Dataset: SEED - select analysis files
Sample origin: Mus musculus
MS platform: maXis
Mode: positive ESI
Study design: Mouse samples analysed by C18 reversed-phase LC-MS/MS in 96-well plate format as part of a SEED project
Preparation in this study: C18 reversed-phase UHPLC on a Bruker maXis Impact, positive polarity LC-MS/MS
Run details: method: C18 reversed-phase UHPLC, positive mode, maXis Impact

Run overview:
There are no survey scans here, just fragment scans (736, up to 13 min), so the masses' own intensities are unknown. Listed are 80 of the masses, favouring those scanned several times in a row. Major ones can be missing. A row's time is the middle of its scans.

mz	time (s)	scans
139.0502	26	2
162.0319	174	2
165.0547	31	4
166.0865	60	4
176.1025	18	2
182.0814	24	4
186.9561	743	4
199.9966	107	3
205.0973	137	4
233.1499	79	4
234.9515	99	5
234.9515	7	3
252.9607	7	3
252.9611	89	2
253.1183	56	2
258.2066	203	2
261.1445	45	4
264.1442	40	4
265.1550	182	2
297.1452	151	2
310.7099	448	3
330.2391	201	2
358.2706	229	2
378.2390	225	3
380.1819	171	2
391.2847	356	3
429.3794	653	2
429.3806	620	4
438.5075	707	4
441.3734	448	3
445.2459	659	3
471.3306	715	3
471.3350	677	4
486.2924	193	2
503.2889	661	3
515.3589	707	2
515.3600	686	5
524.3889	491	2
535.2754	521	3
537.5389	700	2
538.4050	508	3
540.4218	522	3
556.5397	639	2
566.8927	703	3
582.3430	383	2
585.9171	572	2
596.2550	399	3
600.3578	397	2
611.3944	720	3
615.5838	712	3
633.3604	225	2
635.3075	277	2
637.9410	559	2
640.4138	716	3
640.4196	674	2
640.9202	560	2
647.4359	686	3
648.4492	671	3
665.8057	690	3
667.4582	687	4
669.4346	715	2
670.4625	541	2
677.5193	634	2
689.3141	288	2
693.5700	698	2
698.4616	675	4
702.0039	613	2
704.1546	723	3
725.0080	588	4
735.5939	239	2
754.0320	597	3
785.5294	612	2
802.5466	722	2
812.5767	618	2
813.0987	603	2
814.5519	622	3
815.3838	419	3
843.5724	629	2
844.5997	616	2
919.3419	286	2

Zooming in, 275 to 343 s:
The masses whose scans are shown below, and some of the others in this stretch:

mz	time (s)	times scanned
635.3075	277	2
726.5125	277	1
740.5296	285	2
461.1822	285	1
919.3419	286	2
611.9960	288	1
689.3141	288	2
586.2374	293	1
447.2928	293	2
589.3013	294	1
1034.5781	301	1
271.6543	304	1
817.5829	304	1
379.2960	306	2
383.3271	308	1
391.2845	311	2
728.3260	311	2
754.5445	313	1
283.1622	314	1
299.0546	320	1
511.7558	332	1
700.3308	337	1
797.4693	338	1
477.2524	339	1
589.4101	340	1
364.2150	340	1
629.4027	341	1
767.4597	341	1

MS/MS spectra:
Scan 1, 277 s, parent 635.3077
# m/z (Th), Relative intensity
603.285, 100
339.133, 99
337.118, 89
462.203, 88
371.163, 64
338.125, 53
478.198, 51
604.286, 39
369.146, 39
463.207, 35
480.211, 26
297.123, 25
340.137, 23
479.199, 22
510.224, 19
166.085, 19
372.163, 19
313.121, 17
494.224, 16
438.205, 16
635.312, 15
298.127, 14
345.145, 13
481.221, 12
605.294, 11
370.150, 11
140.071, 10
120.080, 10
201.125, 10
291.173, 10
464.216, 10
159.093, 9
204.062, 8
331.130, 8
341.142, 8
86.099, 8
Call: Ion C34H43N4O8+, likely [M+H]+ of C34H42N4O8; structure open.
Peaks:
  635.312 precursor
  510.224 C27H32N3O7+ (loss of C7H11NO)
  478.198 C26H28N3O6+ (loss of C8H15NO2)
  462.203 C26H28N3O5+ (loss of C8H15NO3)
  371.163 C23H21N3O2+•
  369.146 C20H21N2O5+
  345.145 C18H21N2O5+
  338.125 C19H18N2O4+•
  337.118 C19H17N2O4+
  313.121 C20H15N3O+•
  298.127 C12H18N4O5+•
  297.123 C17H17N2O3+
  204.062 C6H10N3O5+
  166.085 C7H10N4O+•
  159.093 C10H11N2+
  140.071 C7H10NO2+
Structure candidates for C34H42N4O8 [M+H]+, most likely first:
  CCC1=C(C)C(Cc2[nH]c(C3c4[nH]c(CC5NC(=O)C(C)=C5CCO)c(C)c4C(=O)C3C(=O)OC)c(CCC(=O)O)c2C)NC1=O (in silico) 0.21
  other 0.79

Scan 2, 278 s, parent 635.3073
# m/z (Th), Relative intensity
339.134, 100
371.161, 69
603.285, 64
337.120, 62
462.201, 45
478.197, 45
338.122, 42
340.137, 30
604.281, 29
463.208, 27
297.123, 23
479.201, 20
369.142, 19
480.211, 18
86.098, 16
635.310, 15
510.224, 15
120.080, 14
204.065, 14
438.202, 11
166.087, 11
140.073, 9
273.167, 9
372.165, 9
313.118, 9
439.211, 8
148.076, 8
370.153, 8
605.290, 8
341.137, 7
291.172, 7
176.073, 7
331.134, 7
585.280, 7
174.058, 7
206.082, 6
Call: Ion C34H43N4O8+, likely [M+H]+ of C34H42N4O8; structure open. Class: Tetrapyrroles and derivatives.
Peaks:
  635.310 precursor
  510.224 C27H32N3O7+ (loss of C7H11NO)
  478.197 C26H28N3O6+ (loss of C8H15NO2)
  463.208 C23H31N2O8+ (loss of C11H12N2)
  462.201 C26H28N3O5+ (loss of C8H15NO3)
  438.202 C24H28N3O5+ (loss of C10H15NO3)
  371.161 C20H23N2O5+
  369.142 C17H23NO8+•
  339.134 C19H19N2O4+
  338.122 C14H18N4O6+•
  313.118 C17H17N2O4+
  297.123 C17H17N2O3+
  204.065 C11H10NO3+
  148.076 C9H10NO+
  120.080 C8H10N+
Structure candidates for C34H42N4O8 [M+H]+, most likely first:
  CCC1=C(C)C(Cc2[nH]c(C3c4[nH]c(CC5NC(=O)C(C)=C5CCO)c(C)c4C(=O)C3C(=O)OC)c(CCC(=O)O)c2C)NC1=O (in silico) 0.21
  other 0.79

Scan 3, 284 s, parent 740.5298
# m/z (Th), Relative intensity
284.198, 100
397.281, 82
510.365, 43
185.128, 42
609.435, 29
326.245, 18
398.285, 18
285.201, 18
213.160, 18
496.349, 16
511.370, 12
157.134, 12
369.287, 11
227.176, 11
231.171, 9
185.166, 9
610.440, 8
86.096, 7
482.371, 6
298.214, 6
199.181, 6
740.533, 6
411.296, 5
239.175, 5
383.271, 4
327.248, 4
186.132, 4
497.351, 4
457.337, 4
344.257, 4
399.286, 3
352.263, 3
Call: Ion C37H70N7O8+, likely [M+H]+ of C37H69N7O8; structure open.
Peaks:
  740.533 precursor
  510.365 C26H48N5O5+
  496.349 C25H46N5O5+
  482.371 C25H48N5O4+
  383.271 C24H35N2O2+
  369.287 C19H37N4O3+
  284.198 C14H26N3O3+
  239.175 C13H23N2O2+
  231.171 C11H23N2O3+
  227.176 C12H23N2O2+
  213.160 C11H21N2O2+
  199.181 C11H23N2O+
  185.166 C10H21N2O+
  185.128 C9H17N2O2+
  157.134 C8H17N2O+
  86.096 C5H12N+

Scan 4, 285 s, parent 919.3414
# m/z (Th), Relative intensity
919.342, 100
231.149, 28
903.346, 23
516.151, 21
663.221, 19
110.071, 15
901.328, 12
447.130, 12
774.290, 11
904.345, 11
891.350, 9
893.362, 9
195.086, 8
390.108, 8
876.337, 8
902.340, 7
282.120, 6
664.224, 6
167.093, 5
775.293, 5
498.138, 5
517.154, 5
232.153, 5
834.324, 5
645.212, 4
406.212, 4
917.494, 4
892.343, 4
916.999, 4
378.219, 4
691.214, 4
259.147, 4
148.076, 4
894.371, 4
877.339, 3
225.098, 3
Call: By mass alone: 110.071 C5H8N3+. Possible markers: 110.071 (histidine immonium). No formula scored well. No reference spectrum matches.

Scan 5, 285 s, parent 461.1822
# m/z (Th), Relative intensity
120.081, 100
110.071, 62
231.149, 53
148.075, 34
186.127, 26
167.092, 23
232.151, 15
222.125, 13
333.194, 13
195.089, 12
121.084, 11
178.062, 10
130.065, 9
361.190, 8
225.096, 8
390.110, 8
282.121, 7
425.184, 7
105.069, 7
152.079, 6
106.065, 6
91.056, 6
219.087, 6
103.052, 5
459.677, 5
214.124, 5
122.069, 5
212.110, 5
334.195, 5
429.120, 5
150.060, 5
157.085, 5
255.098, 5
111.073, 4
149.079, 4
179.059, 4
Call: By mass alone: 167.092 C6H15O5+, 130.065 C9H8N+, 120.081 C8H10N+, 110.071 C5H8N3+, 106.065 C7H8N+. Possible markers: 120.081 (phenylalanine immonium), 110.071 (histidine immonium). No formula scored well. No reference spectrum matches.

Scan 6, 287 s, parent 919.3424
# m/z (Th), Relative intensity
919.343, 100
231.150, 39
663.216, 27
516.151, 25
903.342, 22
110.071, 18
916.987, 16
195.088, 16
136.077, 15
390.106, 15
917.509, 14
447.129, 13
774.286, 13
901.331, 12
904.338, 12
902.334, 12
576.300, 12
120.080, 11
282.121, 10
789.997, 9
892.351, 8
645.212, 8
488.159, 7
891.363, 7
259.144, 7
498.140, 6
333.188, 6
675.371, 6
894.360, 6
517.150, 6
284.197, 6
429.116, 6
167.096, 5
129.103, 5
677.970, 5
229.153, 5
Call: Losses from the precursor: H2O to 901.331. By mass alone: 110.071 C5H8N3+. Possible markers: 110.071 (histidine immonium). No formula scored well. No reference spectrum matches.

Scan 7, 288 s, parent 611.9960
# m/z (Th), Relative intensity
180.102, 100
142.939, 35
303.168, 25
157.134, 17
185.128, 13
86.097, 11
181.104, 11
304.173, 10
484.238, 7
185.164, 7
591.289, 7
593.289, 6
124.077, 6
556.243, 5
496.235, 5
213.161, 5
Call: By mass alone: 157.134 C8H17N2O+, 86.097 C5H12N+. No formula scored well. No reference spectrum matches.

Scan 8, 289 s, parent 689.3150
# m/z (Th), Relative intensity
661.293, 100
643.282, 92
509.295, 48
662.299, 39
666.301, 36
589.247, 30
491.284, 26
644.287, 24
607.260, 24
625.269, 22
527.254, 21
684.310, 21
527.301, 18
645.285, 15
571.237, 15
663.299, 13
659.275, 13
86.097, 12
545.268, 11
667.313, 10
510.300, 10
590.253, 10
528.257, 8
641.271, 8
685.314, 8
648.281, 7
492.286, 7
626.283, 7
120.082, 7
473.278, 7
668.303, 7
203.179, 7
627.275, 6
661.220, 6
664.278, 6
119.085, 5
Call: By mass alone: 119.085 C9H11+, 86.097 C5H12N+. No formula scored well. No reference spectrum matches.

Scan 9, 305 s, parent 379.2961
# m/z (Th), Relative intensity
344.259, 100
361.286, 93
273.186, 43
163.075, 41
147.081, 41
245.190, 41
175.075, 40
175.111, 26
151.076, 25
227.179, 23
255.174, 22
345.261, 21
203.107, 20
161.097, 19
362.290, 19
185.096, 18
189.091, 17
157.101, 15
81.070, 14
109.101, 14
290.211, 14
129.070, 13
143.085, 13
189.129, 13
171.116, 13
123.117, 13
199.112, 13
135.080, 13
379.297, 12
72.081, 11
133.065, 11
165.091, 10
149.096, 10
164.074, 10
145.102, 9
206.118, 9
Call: Best ion formula, uncertain: C22H39N2O3+.
Peaks:
  379.297 precursor
  361.286 C22H37N2O2+ (loss of H2O)
  344.259 C22H34NO2+ (loss of H2O + NH3)
  290.211 C18H28NO2+ (loss of C4H11NO)
  245.190 C17H25O+ (loss of C5H14N2O2)
  206.118 C12H16NO2+ (loss of C10H23NO)
  203.107 C13H15O2+
  199.112 C14H15O+
  189.091 C12H13O2+
  185.096 C13H13O+
  175.111 C12H15O+
  175.075 C11H11O2+
  171.116 C13H15+
  165.091 C10H13O2+
  163.075 C10H11O2+
  161.097 C11H13O+
  157.101 C12H13+
  151.076 C9H11O2+
  149.096 C10H13O+
  147.081 C10H11O+
  145.102 C11H13+
  143.085 C11H11+
  135.080 C9H11O+
  133.065 C9H9O+
  129.070 C10H9+
  123.117 C9H15+
  109.101 C8H13+
  81.070 C6H9+
  72.081 C4H10N+

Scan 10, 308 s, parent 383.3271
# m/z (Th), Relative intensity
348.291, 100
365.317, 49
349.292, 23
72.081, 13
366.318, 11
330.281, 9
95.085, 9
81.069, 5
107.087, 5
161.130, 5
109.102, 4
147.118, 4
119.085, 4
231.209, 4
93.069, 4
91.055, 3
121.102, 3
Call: Ion C22H43N2O3+, likely [M+H]+ of C22H42N2O3; structure open.
Peaks:
  365.317 C22H41N2O2+ (loss of H2O)
  348.291 C22H38NO2+ (loss of H2O + NH3)
  147.118 C11H15+
  119.085 C9H11+
  109.102 C8H13+
  95.085 C7H11+
  72.081 C4H10N+

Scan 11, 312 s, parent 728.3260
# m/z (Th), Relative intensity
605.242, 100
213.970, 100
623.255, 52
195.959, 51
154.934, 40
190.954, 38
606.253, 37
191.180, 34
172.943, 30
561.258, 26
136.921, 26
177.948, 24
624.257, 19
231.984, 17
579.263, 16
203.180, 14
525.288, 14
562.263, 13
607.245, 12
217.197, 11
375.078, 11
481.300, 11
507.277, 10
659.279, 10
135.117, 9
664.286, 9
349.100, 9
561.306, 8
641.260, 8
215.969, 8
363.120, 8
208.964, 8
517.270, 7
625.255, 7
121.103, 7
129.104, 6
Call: By mass alone: 135.117 C10H15+. No formula scored well. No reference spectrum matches.

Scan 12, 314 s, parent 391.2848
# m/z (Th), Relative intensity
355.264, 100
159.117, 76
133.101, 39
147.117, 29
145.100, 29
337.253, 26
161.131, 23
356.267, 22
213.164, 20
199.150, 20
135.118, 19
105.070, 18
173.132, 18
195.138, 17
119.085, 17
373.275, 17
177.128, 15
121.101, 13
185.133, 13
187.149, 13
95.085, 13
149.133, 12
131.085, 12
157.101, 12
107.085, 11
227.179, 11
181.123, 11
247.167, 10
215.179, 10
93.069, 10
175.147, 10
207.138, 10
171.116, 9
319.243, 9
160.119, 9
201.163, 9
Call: Ion C24H39O4+, likely [M+H]+ of C24H38O4; structure open. Class: Steroids and steroid derivatives.
Peaks:
  355.264 C24H35O2+ (loss of 2 H2O)
  337.253 C24H33O+ (loss of 3 H2O)
  319.243 C24H31+
  227.179 C17H23+ (loss of C7H16O4)
  215.179 C16H23+ (loss of C8H16O4)
  213.164 C16H21+ (loss of C8H18O4)
  207.138 C13H19O2+ (loss of C11H20O2)
  201.163 C15H21+ (loss of C9H18O4)
  195.138 C12H19O2+ (loss of C12H20O2)
  187.149 C14H19+
  185.133 C14H17+
  181.123 C11H17O2+
  177.128 C12H17O+
  173.132 C13H17+
  159.117 C12H15+
  157.101 C12H13+
  149.133 C11H17+
  147.117 C11H15+
  145.100 C11H13+
  135.118 C10H15+
  133.101 C10H13+
  131.085 C10H11+
  121.101 C9H13+
  119.085 C9H11+
  107.085 C8H11+
  105.070 C8H9+
  95.085 C7H11+
  93.069 C7H9+
Structure candidates, most likely first:
  CC(CCC(=O)O)C1CCC2C3CC(=O)C4CC(O)CCC4(C)C3CCC12C as [M+H]+ 0.16
  3beta,7beta-Dihydroxychol-5-en-24-oic Acid, CC(CCC(=O)O)C1CCC2C3C(O)C=C4CC(O)CCC4(C)C3CCC12C as [M+H]+ 0.06
  Muricholic acid, CC(CCC(=O)O)C1CCC2C3C(O)C(O)C4CC(O)CCC4(C)C3CCC12C as [M+H-H2O]+ 0.04
  12alpha-hydroxy-3-oxo-5beta-cholan-24-oate, CC(CCC(=O)O)C1CCC2C3CCC4CC(=O)CCC4(C)C3CC(O)C12C as [M+H]+ 0.04
  other 0.70

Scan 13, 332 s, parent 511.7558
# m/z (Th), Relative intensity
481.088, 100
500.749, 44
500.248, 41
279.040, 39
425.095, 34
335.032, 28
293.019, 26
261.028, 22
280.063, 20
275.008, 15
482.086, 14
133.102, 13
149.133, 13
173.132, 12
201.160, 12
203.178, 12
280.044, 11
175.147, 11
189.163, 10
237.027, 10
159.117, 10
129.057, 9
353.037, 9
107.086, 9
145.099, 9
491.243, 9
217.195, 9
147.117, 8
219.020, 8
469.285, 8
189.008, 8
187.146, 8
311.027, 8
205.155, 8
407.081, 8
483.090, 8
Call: By mass alone: 173.132 C13H17+, 149.133 C11H17+, 147.117 C11H15+, 133.102 C10H13+, 107.086 C8H11+. No formula scored well. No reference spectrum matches.

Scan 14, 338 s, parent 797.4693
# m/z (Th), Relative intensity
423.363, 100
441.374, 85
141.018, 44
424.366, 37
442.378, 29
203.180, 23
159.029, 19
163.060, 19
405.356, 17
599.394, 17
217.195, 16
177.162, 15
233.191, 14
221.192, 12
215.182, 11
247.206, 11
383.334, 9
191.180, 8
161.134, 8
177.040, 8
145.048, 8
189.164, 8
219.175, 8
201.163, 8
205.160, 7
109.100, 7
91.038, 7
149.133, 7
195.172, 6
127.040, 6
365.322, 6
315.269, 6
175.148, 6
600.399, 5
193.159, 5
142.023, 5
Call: Tentatively Soyasaponin III, CC1(C)CC(O)C2(C)CCC3(C)C(=CCC4C5(C)CCC(OC6OC(C(=O)O)C(O)C(O)C6OC6OC(CO)C(O)C(O)C6O)C(C)(CO)C5CCC43C)C2C1 or a related isomer (C42H68O14, [M+H]+). Class: Prenol lipids.
Peaks:
  599.394 C36H55O7+ (loss of C6H14O7)
  441.374 C30H49O2+
  423.363 C30H47O+
  315.269 C22H35O+
  247.206 C17H27O+
  219.175 C15H23O+
  217.195 C16H25+
  203.180 C15H23+
  201.163 C15H21+
  193.159 C13H21O+
  191.180 C14H23+
  189.164 C14H21+
  177.040 C6H9O6+
  175.148 C13H19+
  163.060 C6H11O5+
  159.029 C6H7O5+
  149.133 C11H17+
  141.018 C6H5O4+
  127.040 C6H7O3+
  91.038 C3H7O3+

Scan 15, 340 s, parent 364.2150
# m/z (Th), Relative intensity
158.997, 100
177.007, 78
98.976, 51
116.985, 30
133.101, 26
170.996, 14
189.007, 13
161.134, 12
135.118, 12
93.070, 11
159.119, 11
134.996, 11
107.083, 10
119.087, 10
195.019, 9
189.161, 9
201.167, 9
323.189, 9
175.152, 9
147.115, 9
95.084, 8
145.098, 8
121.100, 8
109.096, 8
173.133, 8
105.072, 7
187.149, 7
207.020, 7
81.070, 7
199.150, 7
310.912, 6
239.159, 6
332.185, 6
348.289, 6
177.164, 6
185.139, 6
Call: Losses from the precursor: C8H13NO5 to 161.134. By mass alone: 133.101 C10H13+, 93.070 C7H9+. No formula scored well. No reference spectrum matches.

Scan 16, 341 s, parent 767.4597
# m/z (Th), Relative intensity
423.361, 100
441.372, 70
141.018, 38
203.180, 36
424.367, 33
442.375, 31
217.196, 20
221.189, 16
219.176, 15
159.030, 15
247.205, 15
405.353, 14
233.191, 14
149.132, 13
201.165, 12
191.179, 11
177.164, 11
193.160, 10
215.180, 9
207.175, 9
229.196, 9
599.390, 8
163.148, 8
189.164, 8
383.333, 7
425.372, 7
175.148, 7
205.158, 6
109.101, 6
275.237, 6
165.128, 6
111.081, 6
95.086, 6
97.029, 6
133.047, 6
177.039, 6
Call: Likely Soyasaponin IV, CC1(C)CC(O)C2(C)CCC3(C)C(=CCC4C5(C)CCC(OC6OC(C(=O)O)C(O)C(O)C6OC6OCC(O)C(O)C6O)C(C)(CO)C5CCC43C)C2C1 or a close isomer (C41H66O13, [M+H]+).
Peaks:
  441.372 C30H49O2+
  423.361 C30H47O+
  405.353 C30H45+
  275.237 C19H31O+
  247.205 C17H27O+
  233.191 C16H25O+
  229.196 C17H25+
  217.196 C16H25+
  215.180 C16H23+
  207.175 C14H23O+
  203.180 C15H23+
  191.179 C14H23+
  189.164 C14H21+
  177.164 C13H21+
  177.039 C6H9O6+
  175.148 C13H19+
  165.128 C11H17O+
  163.148 C12H19+
  159.030 C6H7O5+
  149.132 C11H17+
  141.018 C6H5O4+
  111.081 C7H11O+
  109.101 C8H13+
  97.029 C5H5O2+
  95.086 C7H11+
Structure candidates for C41H66O13 [M+H]+, most likely first:
  Soyasaponin IV, CC1(C)CC(O)C2(C)CCC3(C)C(=CCC4C5(C)CCC(OC6OC(C(=O)O)C(O)C(O)C6OC6OCC(O)C(O)C6O)C(C)(CO)C5CCC43C)C2C1 0.31
  CC1(C)CC(O)C2(C)CCC3(C)C(=CCC4C5(C)CCC(OC6OC(C(=O)O)C(O)C(O)C6OC6OC(CO)C(O)C6O)C(C)(CO)C5CCC43C)C2C1 0.05
  other 0.64

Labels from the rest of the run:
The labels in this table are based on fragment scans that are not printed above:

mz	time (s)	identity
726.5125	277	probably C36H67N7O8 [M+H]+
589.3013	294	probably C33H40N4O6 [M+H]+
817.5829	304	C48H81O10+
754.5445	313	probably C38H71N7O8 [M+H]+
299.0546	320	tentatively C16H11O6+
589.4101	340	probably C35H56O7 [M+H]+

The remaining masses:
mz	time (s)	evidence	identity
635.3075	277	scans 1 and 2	probably C34H42N4O8 [M+H]+
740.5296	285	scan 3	probably C37H69N7O8 [M+H]+
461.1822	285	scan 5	unknown
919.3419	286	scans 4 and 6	unknown
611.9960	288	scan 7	unknown
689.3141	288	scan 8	unknown
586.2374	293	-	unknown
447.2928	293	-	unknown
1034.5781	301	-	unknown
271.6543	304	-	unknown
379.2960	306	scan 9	tentatively C22H39N2O3+
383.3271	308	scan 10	probably C22H42N2O3 [M+H]+
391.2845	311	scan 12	probably C24H38O4 [M+H]+
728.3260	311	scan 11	unknown
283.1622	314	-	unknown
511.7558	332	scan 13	unknown
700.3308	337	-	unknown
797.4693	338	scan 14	tentatively Soyasaponin III or an isomer, C42H68O14 [M+H]+
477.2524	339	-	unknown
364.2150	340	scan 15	unknown
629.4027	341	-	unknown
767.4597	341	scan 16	likely Soyasaponin IV or an isomer, C41H66O13 [M+H]+